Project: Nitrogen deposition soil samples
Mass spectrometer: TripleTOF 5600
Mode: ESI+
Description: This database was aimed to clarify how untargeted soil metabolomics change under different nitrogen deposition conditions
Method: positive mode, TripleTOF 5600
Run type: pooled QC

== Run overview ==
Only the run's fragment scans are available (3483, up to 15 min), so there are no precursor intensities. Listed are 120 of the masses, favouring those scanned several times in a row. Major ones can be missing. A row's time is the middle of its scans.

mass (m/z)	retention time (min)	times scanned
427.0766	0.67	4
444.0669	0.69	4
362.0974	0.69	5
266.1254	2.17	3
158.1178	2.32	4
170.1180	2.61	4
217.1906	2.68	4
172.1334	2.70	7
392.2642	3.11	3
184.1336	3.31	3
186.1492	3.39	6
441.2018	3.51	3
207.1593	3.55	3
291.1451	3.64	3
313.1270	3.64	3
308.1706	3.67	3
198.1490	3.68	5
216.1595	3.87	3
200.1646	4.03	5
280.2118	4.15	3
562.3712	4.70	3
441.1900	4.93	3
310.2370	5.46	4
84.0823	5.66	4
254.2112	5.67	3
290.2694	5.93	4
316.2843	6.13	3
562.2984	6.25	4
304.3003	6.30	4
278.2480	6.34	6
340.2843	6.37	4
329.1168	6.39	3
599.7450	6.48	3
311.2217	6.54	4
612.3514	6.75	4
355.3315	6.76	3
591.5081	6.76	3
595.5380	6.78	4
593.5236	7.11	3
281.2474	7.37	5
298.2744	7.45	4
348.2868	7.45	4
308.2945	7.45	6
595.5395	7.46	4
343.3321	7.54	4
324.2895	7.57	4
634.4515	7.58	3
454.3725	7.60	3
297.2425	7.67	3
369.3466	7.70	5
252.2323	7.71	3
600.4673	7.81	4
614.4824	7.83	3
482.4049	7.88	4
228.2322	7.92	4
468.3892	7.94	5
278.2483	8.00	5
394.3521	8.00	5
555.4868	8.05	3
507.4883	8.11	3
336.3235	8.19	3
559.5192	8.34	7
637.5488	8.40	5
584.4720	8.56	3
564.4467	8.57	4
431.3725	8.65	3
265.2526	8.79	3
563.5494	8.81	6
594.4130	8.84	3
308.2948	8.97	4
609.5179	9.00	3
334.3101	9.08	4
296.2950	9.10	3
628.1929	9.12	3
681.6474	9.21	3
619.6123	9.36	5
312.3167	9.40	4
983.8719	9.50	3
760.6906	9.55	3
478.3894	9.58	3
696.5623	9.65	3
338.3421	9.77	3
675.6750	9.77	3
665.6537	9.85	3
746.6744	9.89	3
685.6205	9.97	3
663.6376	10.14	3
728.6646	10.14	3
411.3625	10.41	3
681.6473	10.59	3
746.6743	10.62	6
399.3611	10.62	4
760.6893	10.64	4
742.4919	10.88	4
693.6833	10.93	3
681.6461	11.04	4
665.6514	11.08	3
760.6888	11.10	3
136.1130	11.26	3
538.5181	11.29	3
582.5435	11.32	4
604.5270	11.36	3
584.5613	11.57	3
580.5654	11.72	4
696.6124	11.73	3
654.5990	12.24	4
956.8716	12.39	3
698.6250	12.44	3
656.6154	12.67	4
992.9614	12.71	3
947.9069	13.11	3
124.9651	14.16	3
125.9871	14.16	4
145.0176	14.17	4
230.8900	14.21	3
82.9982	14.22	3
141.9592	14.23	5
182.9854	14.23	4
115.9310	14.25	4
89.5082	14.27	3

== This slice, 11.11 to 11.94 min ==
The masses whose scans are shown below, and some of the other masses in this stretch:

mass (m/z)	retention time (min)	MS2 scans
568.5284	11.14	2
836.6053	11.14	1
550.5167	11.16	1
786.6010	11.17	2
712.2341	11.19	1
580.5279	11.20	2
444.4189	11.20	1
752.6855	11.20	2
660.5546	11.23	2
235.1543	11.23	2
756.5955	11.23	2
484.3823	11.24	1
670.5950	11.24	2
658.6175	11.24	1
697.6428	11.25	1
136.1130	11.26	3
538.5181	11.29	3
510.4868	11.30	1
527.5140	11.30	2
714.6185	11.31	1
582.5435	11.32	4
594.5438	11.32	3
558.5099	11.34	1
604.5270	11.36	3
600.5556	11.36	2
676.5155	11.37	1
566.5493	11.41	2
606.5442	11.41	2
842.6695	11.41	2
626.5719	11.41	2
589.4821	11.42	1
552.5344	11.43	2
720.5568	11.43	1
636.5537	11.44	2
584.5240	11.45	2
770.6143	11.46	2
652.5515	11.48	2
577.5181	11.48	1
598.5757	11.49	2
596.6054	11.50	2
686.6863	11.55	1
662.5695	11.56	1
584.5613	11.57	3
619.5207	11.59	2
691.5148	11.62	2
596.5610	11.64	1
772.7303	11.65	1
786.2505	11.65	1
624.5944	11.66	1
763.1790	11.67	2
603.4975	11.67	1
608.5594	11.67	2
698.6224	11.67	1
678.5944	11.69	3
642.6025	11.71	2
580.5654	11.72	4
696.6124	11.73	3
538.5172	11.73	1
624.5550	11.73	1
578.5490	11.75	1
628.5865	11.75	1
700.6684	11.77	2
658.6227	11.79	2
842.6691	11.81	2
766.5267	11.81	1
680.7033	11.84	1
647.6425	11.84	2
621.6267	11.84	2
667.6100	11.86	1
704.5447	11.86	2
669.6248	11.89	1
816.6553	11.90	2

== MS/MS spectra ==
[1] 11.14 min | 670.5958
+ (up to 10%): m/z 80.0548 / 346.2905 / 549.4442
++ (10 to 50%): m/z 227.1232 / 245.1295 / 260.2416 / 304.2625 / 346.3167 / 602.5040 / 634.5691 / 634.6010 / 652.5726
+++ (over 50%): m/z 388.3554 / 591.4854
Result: Best ion formula, uncertain: C40H80NO6+. A better scan would help confirm this.

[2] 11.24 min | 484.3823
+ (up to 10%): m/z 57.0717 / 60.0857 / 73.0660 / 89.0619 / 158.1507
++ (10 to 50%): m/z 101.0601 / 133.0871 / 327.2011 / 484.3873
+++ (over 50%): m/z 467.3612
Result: C24H54NO8+; most likely C24H50O8 as [M+NH4]+. No structure assigned. (p = 0.93). Class: Organooxygen compounds.
Peak assignments: 484.3873 precursor; 467.3612 C24H51O8+ (NH3 lost); 327.2011 C14H31O8+; 133.0871 C6H13O3+; 101.0601 C5H9O2+; 89.0619 C4H9O2+; 57.0717 C4H9+
Candidates for C24H50O8 [M+NH4]+, with the chance of each: CCCCCCCCCCOCCOCCOCCOCCOCCOCCOCCO 0.49; CC(C)CCCCCCCOCCOCCOCCOCCOCCOCCOCCO 0.10; none of these 0.41

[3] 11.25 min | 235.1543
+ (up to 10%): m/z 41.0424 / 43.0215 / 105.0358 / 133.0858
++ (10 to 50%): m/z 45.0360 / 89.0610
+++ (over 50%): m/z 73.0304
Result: C11H23O5+; most likely C11H22O5 as [M+H]+. No structure assigned. (p = 0.97). Class: Carboxylic acids and derivatives.
Peak assignments: 133.0858 C6H13O3+; 89.0610 C4H9O2+; 73.0304 C3H5O2+
Candidates for C11H22O5 [M+H]+, with the chance of each: 2-[2-(2-butoxyethoxy)ethoxy]ethyl formate, CCCCOCCOCCOCCOC=O 0.23; none of these 0.77

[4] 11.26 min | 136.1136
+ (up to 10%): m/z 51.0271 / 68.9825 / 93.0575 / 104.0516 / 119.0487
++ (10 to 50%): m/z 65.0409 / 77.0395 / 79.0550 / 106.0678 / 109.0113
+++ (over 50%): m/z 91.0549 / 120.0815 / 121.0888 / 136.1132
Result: The ion is C9H14N+. (p = 1.00).
Peak assignments: 136.1132 precursor; 120.0815 C8H10N+ (CH4 lost); 91.0549 C7H7+ (C2H7N lost); 79.0550 C6H7+ (C3H7N lost); 77.0395 C6H5+ (C3H9N lost)

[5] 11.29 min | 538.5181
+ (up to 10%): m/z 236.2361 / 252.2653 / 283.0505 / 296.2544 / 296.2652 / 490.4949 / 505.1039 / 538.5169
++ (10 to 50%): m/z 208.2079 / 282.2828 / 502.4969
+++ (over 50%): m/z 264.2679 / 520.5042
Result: Cer 18:1;O2/16:0, C34H67NO3, [M+H]+; ceramide by its class-specific fragments.
Peak assignments: 538.5169 precursor; 520.5042 C34H66NO2+ (H2O lost); 502.4969 C34H64NO+ (2 H2O lost); 282.2828 C18H36NO+; 264.2679 C18H34N+; 236.2361 C16H30N+; 208.2079 C14H26N+

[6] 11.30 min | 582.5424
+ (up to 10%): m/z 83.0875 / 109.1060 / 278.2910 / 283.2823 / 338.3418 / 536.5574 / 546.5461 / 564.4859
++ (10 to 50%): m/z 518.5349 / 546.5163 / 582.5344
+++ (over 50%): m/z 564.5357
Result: The ion is C36H72NO4+. (p = 1.00).
Peak assignments: 564.5357 C36H70NO3+ (H2O lost); 518.5349 C35H68NO+ (CH2O2 + H2O lost); 83.0875 C6H11+

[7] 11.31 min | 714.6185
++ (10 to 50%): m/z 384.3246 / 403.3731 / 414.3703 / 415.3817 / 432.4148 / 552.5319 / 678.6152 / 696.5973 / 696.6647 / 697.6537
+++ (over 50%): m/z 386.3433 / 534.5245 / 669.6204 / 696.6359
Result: No confident formula. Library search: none.

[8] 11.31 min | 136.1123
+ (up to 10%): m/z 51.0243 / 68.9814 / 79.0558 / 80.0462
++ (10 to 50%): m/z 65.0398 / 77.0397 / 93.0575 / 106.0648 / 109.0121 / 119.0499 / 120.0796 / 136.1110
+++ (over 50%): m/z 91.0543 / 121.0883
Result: The ion is C9H14N+. (p = 1.00).
Peak assignments: 136.1110 precursor; 120.0796 C8H10N+ (CH4 lost); 106.0648 C7H8N+ (C2H6 lost); 91.0543 C7H7+ (C2H7N lost); 79.0558 C6H7+ (C3H7N lost); 77.0397 C6H5+ (C3H9N lost); 65.0398 C5H5+ (C4H9N lost)

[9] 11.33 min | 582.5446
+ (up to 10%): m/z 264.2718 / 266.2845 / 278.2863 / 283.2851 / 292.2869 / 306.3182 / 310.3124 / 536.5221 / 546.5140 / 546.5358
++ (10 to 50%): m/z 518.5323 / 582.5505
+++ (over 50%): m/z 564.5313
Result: The ion is C36H72NO4+. (p = 1.00).
Peak assignments: 582.5505 precursor; 564.5313 C36H70NO3+ (H2O lost); 518.5323 C35H68NO+ (CH2O2 + H2O lost); 306.3182 C21H40N+; 278.2863 C19H36N+; 264.2718 C18H34N+

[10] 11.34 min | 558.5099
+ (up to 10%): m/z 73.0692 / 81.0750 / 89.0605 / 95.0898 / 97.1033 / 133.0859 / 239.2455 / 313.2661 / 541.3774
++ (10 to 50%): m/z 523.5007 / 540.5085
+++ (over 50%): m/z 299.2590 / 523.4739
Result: Fragments are those of a diacylglycerol. Mass fits DG 15:0_15:0, C33H64O5, as [M+NH4]+.
Peak assignments: 523.4739 C33H63O4+ (H2O + NH3 lost); 299.2590 C18H35O3+; 97.1033 C7H13+

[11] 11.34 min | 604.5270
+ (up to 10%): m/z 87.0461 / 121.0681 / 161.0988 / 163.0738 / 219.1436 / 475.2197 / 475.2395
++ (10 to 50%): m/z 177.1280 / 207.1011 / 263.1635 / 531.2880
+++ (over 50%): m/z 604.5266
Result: Likely the lipid Cer 36:1;O3 (C36H71NO4, [M+Na]+). This ion alone may not settle the call. (p = 0.89).
Peak assignments: 604.5266 precursor; 177.1280 C12H17O+; 87.0461 C4H7O2+

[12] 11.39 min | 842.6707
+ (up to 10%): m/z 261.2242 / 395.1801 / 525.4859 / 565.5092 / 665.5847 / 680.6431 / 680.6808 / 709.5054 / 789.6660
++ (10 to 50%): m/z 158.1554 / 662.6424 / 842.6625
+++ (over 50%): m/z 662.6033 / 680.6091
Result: The ion is C48H92NO10+. (p = 0.94). Class: Sphingolipids.
Peak assignments: 665.5847 C45H77O3+; 662.6424 C43H84NO3+; 525.4859 C33H65O4+; 261.2242 C18H29O+; 158.1554 C9H20NO+

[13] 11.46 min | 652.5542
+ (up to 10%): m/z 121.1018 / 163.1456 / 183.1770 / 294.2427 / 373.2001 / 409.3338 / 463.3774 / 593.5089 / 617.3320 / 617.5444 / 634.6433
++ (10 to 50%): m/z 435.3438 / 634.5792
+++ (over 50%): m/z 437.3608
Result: Level 3: TG 36:2 | C39H70O6 | [M+NH4]+.
Peak assignments: 463.3774 C29H51O4+; 437.3608 C27H49O4+; 435.3438 C27H47O4+; 409.3338 C25H45O4+; 183.1770 C12H23O+

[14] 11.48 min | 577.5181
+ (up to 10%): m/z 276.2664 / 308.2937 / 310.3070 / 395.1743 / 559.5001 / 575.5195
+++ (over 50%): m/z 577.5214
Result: Best ion formula, uncertain: C37H69O4+. This ion alone may not settle the call.

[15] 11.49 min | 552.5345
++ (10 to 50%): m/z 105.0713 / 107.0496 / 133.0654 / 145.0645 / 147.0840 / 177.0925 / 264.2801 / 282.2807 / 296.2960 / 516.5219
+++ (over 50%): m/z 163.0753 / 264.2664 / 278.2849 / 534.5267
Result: [M+H]+ of Cer 35:1;O2, C35H69NO3 (rule-based lipid annotation).
Peak assignments: 534.5267 C35H68NO2+ (H2O lost); 296.2960 C19H38NO+; 282.2807 C18H36NO+; 278.2849 C19H36N+; 264.2664 C18H34N+; 133.0654 C9H9O+; 107.0496 C7H7O+; 105.0713 C8H9+

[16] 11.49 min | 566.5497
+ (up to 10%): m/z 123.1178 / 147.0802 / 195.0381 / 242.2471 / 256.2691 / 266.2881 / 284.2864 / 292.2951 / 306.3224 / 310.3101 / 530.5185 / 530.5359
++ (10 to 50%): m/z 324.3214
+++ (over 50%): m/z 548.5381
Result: [M+H]+ of C36H71NO3. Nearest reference: Cer 36:1;O2; the fit is partial. (ceramide).
Peak assignments: 548.5381 C36H70NO2+ (H2O lost); 310.3101 C20H40NO+; 242.2471 C15H32NO+; 123.1178 C9H15+

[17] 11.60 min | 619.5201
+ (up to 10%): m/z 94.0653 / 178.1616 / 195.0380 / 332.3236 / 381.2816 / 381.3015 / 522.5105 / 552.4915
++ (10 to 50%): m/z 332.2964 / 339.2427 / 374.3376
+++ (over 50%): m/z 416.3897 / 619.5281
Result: C41H67N2O2+; most likely C41H66N2O2 as [M+H]+. No structure assigned. (p = 0.91). Class: Benzene and substituted derivatives.
Peak assignments: 619.5281 precursor; 416.3897 C28H50NO+; 381.2816 C26H37O2+; 339.2427 C22H31N2O+; 332.2964 C22H38NO+
Candidates for C41H66N2O2 [M+H]+, with the chance of each: CCCCCCCCCCCCCCCC(=O)N(C(=O)Nc1c(C(C)C)cccc1C(C)C)c1c(C(C)C)cccc1C(C)C (in silico) 0.16; none of these 0.84

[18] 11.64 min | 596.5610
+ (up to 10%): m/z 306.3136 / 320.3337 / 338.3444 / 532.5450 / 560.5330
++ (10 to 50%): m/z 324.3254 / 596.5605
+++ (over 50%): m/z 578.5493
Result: Lipid Cer 37:1;O3 (C37H73NO4, [M+H]+); chains and positions are not fixed. (p = 0.94).
Peak assignments: 596.5605 precursor; 578.5493 C37H72NO3+ (H2O lost); 338.3444 C22H44NO+; 324.3254 C21H42NO+; 320.3337 C22H42N+; 306.3136 C21H40N+

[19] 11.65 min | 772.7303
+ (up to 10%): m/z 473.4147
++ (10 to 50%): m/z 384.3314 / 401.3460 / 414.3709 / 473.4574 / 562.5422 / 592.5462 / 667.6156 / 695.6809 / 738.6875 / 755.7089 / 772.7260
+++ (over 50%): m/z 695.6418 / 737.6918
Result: Precursor loses NH3 to 755.7089, H2O + NH3 to 737.6918. No confident formula. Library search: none.

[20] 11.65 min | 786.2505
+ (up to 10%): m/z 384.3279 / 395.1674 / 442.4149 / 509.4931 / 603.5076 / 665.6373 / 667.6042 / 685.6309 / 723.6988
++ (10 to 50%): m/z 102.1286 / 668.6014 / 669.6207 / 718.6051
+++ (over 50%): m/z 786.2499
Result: By mass alone: 102.1286 C6H16N+. No confident formula. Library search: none.

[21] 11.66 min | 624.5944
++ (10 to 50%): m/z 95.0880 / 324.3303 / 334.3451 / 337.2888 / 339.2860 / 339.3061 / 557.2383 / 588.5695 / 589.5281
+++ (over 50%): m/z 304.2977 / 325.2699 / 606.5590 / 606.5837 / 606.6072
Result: Tentatively the lipid Cer 39:1;O3 (C39H77NO4, [M+H]+). (p = 0.53).
Peak assignments: 606.5837 C39H76NO3+ (H2O lost); 588.5695 C39H74NO2+ (2 H2O lost); 339.3061 C25H39+; 337.2888 C25H37+; 334.3451 C23H44N+; 324.3303 C21H42NO+; 304.2977 C21H38N+

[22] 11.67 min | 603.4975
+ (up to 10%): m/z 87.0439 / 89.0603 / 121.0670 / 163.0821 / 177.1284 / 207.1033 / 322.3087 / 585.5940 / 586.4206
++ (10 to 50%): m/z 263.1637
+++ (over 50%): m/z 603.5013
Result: Best ion formula, uncertain: C38H67O5+. A better scan would help confirm this. (p = 0.78).
Peak assignments: 603.5013 precursor; 263.1637 C16H23O3+; 207.1033 C12H15O3+; 177.1284 C12H17O+; 121.0670 C8H9O+; 87.0439 C4H7O2+
Candidates for C38H66O5 [M+H]+, with the chance of each: CCCCCCCCCCCCCCCCCC(=O)OC(C)C(CCCCCc1cc(C)c(O)c(C(C)(C)C)c1)C(=O)O 0.06; CCCCCCCCCCCCCCCCCC(=O)OCCC(CCCCCc1cc(C)c(O)c(C(C)(C)C)c1)C(=O)O 0.05; none of these 0.89

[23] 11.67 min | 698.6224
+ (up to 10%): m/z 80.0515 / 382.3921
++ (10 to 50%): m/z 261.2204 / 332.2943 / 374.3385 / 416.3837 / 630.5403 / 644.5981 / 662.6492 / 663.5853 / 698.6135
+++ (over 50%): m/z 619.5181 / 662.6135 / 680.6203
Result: Best ion formula, uncertain: C42H84NO6+. A better scan would help confirm this. (p = 0.74).
Peak assignments: 680.6203 C42H82NO5+ (H2O lost); 662.6135 C42H80NO4+ (2 H2O lost); 644.5981 C42H78NO3+ (3 H2O lost); 332.2943 C22H38NO+; 261.2204 C18H29O+; 80.0515 C5H6N+

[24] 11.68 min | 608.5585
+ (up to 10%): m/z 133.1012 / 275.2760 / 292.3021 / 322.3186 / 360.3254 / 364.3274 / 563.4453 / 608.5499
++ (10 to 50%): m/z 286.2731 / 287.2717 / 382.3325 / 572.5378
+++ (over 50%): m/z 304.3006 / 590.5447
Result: The ion is C38H74NO4+. (p = 1.00).
Peak assignments: 572.5378 C38H70NO2+ (2 H2O lost); 382.3325 C23H44NO3+; 304.3006 C21H38N+; 292.3021 C20H38N+; 287.2717 C21H35+; 286.2731 C17H36NO2+; 133.1012 C10H13+

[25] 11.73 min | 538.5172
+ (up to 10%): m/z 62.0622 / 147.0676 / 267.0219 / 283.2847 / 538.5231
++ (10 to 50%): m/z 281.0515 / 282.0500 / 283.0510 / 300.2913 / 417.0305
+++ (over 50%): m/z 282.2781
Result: C34H68NO3+; most likely C34H67NO3 as [M+H]+. No structure assigned. (p = 0.90). Class: Fatty Acyls.
Peak assignments: 538.5231 precursor; 300.2913 C18H38NO2+; 282.2781 C18H36NO+
Candidates for C34H67NO3 [M+H]+, with the chance of each: 2-(hexadecanoylamino)ethyl hexadecanoate, CCCCCCCCCCCCCCCC(=O)NCCOC(=O)CCCCCCCCCCCCCCC 0.28; N-hexadecanoyl-N-(2-hydroxyethyl)hexadecanamide, CCCCCCCCCCCCCCCC(=O)N(CCO)C(=O)CCCCCCCCCCCCCCC 0.18; 2-(2-heptylnonanoylamino)ethyl 2-hexyldecanoate, CCCCCCCCC(CCCCCC)C(=O)OCCNC(=O)C(CCCCCCC)CCCCCCC 0.04; none of these 0.50

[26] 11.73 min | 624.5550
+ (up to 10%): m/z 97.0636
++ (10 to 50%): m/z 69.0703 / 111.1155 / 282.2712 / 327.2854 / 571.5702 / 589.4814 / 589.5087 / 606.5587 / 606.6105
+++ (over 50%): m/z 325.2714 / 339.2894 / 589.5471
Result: The ion is C38H74NO5+. (p = 0.99). Class: Glycerolipids.
Peak assignments: 339.2894 C21H39O3+; 325.2714 C20H37O3+; 111.1155 C8H15+; 69.0703 C5H9+

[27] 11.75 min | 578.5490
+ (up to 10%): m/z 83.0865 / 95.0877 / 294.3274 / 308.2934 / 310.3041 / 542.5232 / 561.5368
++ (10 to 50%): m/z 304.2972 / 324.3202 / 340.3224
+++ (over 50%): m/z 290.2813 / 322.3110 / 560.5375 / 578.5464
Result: C37H72NO3+; most likely C37H71NO3 as [M+H]+. No structure assigned. (p = 0.94).
Peak assignments: 578.5464 precursor; 560.5375 C37H70NO2+ (H2O lost); 340.3224 C21H42NO2+; 322.3110 C21H40NO+; 308.2934 C20H38NO+; 304.2972 C21H38N+; 95.0877 C7H11+

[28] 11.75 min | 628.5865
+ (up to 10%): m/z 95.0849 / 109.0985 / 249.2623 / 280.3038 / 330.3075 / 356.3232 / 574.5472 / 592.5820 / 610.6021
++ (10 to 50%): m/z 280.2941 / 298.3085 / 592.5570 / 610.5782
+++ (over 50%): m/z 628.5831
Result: Lipid Cer 38:0;O4 (C38H77NO5, [M+H]+); chains and positions are not fixed. (p = 0.93).
Peak assignments: 628.5831 precursor; 610.5782 C38H76NO4+ (H2O lost); 574.5472 C34H72NO5+ (C4H6 lost); 298.3085 C19H40NO+; 280.3038 C19H38N+; 95.0849 C7H11+

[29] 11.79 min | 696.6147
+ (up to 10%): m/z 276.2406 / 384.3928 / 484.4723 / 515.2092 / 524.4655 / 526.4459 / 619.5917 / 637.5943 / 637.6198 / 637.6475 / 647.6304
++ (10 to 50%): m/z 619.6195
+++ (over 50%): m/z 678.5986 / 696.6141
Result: Reads as inorganic or metal-containing ion. (p = 0.80)

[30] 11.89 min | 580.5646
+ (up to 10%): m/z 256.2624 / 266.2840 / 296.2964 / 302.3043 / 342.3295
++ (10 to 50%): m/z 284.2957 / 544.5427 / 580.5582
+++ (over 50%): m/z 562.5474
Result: The ion is C37H74NO3+.

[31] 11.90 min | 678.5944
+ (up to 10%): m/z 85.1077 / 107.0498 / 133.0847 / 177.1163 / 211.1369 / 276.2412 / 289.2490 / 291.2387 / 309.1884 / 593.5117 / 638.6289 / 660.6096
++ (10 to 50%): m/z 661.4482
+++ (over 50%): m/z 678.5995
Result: Best ion formula, uncertain: C40H81NNaO5+. (p = 0.86). Class: Sphingolipids. This ion alone may not settle the call.
Peak assignments: 678.5995 precursor; 593.5117 C35H70NaO5+ (C5H11N lost); 289.2490 C18H34NaO+; 107.0498 C7H7O+

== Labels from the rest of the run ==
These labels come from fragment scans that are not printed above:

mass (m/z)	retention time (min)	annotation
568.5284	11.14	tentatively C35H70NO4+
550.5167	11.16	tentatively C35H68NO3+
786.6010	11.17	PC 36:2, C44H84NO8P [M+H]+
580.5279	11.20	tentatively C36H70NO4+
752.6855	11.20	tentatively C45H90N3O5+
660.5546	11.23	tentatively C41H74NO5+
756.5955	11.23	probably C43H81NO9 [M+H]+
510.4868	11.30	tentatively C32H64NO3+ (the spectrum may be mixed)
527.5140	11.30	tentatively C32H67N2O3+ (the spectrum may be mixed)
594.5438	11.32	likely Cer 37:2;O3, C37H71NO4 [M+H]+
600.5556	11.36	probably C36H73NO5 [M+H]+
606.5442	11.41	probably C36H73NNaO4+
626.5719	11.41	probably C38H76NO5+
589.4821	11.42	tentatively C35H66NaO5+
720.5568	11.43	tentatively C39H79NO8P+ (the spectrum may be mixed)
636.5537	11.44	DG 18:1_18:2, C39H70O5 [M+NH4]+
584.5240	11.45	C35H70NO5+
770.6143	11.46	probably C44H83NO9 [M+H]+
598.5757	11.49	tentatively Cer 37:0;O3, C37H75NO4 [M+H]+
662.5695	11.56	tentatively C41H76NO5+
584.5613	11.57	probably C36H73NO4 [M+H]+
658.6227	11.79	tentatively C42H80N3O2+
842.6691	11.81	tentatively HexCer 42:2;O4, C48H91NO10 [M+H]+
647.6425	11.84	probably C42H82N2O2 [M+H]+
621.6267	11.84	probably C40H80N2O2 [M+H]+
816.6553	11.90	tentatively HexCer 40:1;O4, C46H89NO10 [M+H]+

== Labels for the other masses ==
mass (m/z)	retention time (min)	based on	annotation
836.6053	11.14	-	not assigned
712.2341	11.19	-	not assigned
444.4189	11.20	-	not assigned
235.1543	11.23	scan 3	probably C11H22O5 [M+H]+
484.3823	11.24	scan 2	probably C24H50O8 [M+NH4]+
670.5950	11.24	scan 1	tentatively C40H80NO6+
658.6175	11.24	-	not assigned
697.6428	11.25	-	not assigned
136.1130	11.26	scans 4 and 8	C9H14N+
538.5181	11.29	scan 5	Cer 18:1;O2/16:0, C34H67NO3 [M+H]+
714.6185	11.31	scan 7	not assigned
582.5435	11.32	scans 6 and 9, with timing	probably [M+H]+ of the molecule that gives 604.5270 (likely Cer 36:1;O3)
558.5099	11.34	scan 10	DG 15:0_15:0, C33H64O5 [M+NH4]+
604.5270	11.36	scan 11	likely Cer 36:1;O3, C36H71NO4 [M+Na]+
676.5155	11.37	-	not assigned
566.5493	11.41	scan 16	tentatively Cer 36:1;O2 or an isomer, C36H71NO3 [M+H]+
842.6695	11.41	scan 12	C48H92NO10+
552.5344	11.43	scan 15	Cer 35:1;O2, C35H69NO3 [M+H]+
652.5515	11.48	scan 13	TG 36:2, C39H70O6 [M+NH4]+
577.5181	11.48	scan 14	tentatively C37H69O4+
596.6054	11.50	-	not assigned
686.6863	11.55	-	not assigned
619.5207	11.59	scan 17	probably C41H66N2O2 [M+H]+
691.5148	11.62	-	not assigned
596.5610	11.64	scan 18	Cer 37:1;O3, C37H73NO4 [M+H]+
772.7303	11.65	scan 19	not assigned
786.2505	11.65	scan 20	not assigned
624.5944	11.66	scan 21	tentatively Cer 39:1;O3, C39H77NO4 [M+H]+
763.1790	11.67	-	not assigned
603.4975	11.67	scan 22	tentatively C38H67O5+
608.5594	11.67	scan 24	C38H74NO4+
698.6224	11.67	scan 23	tentatively C42H84NO6+
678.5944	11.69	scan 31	tentatively C40H81NNaO5+
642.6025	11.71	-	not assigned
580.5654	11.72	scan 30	probably C37H74NO3+
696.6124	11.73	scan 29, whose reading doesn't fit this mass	not assigned
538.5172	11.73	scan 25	probably C34H67NO3 [M+H]+
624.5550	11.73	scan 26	C38H74NO5+
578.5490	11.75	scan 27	probably C37H71NO3 [M+H]+
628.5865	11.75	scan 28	Cer 38:0;O4, C38H77NO5 [M+H]+
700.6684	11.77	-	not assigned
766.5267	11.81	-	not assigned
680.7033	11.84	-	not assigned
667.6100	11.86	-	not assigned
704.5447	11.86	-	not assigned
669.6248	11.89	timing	probably [M+Na]+ of the molecule that gives 647.6425 (C42H82N2O2)

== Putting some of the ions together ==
- At 11.36 min, 2 masses probably come from one molecule, likely Cer 36:1;O3 (C36H71NO4): 604.5270 [M+Na]+ and 582.5435 [M+H]+.
- At 11.84 min, 2 masses probably come from one molecule, C42H82N2O2: 647.6425 [M+H]+ and 669.6248 [M+Na]+.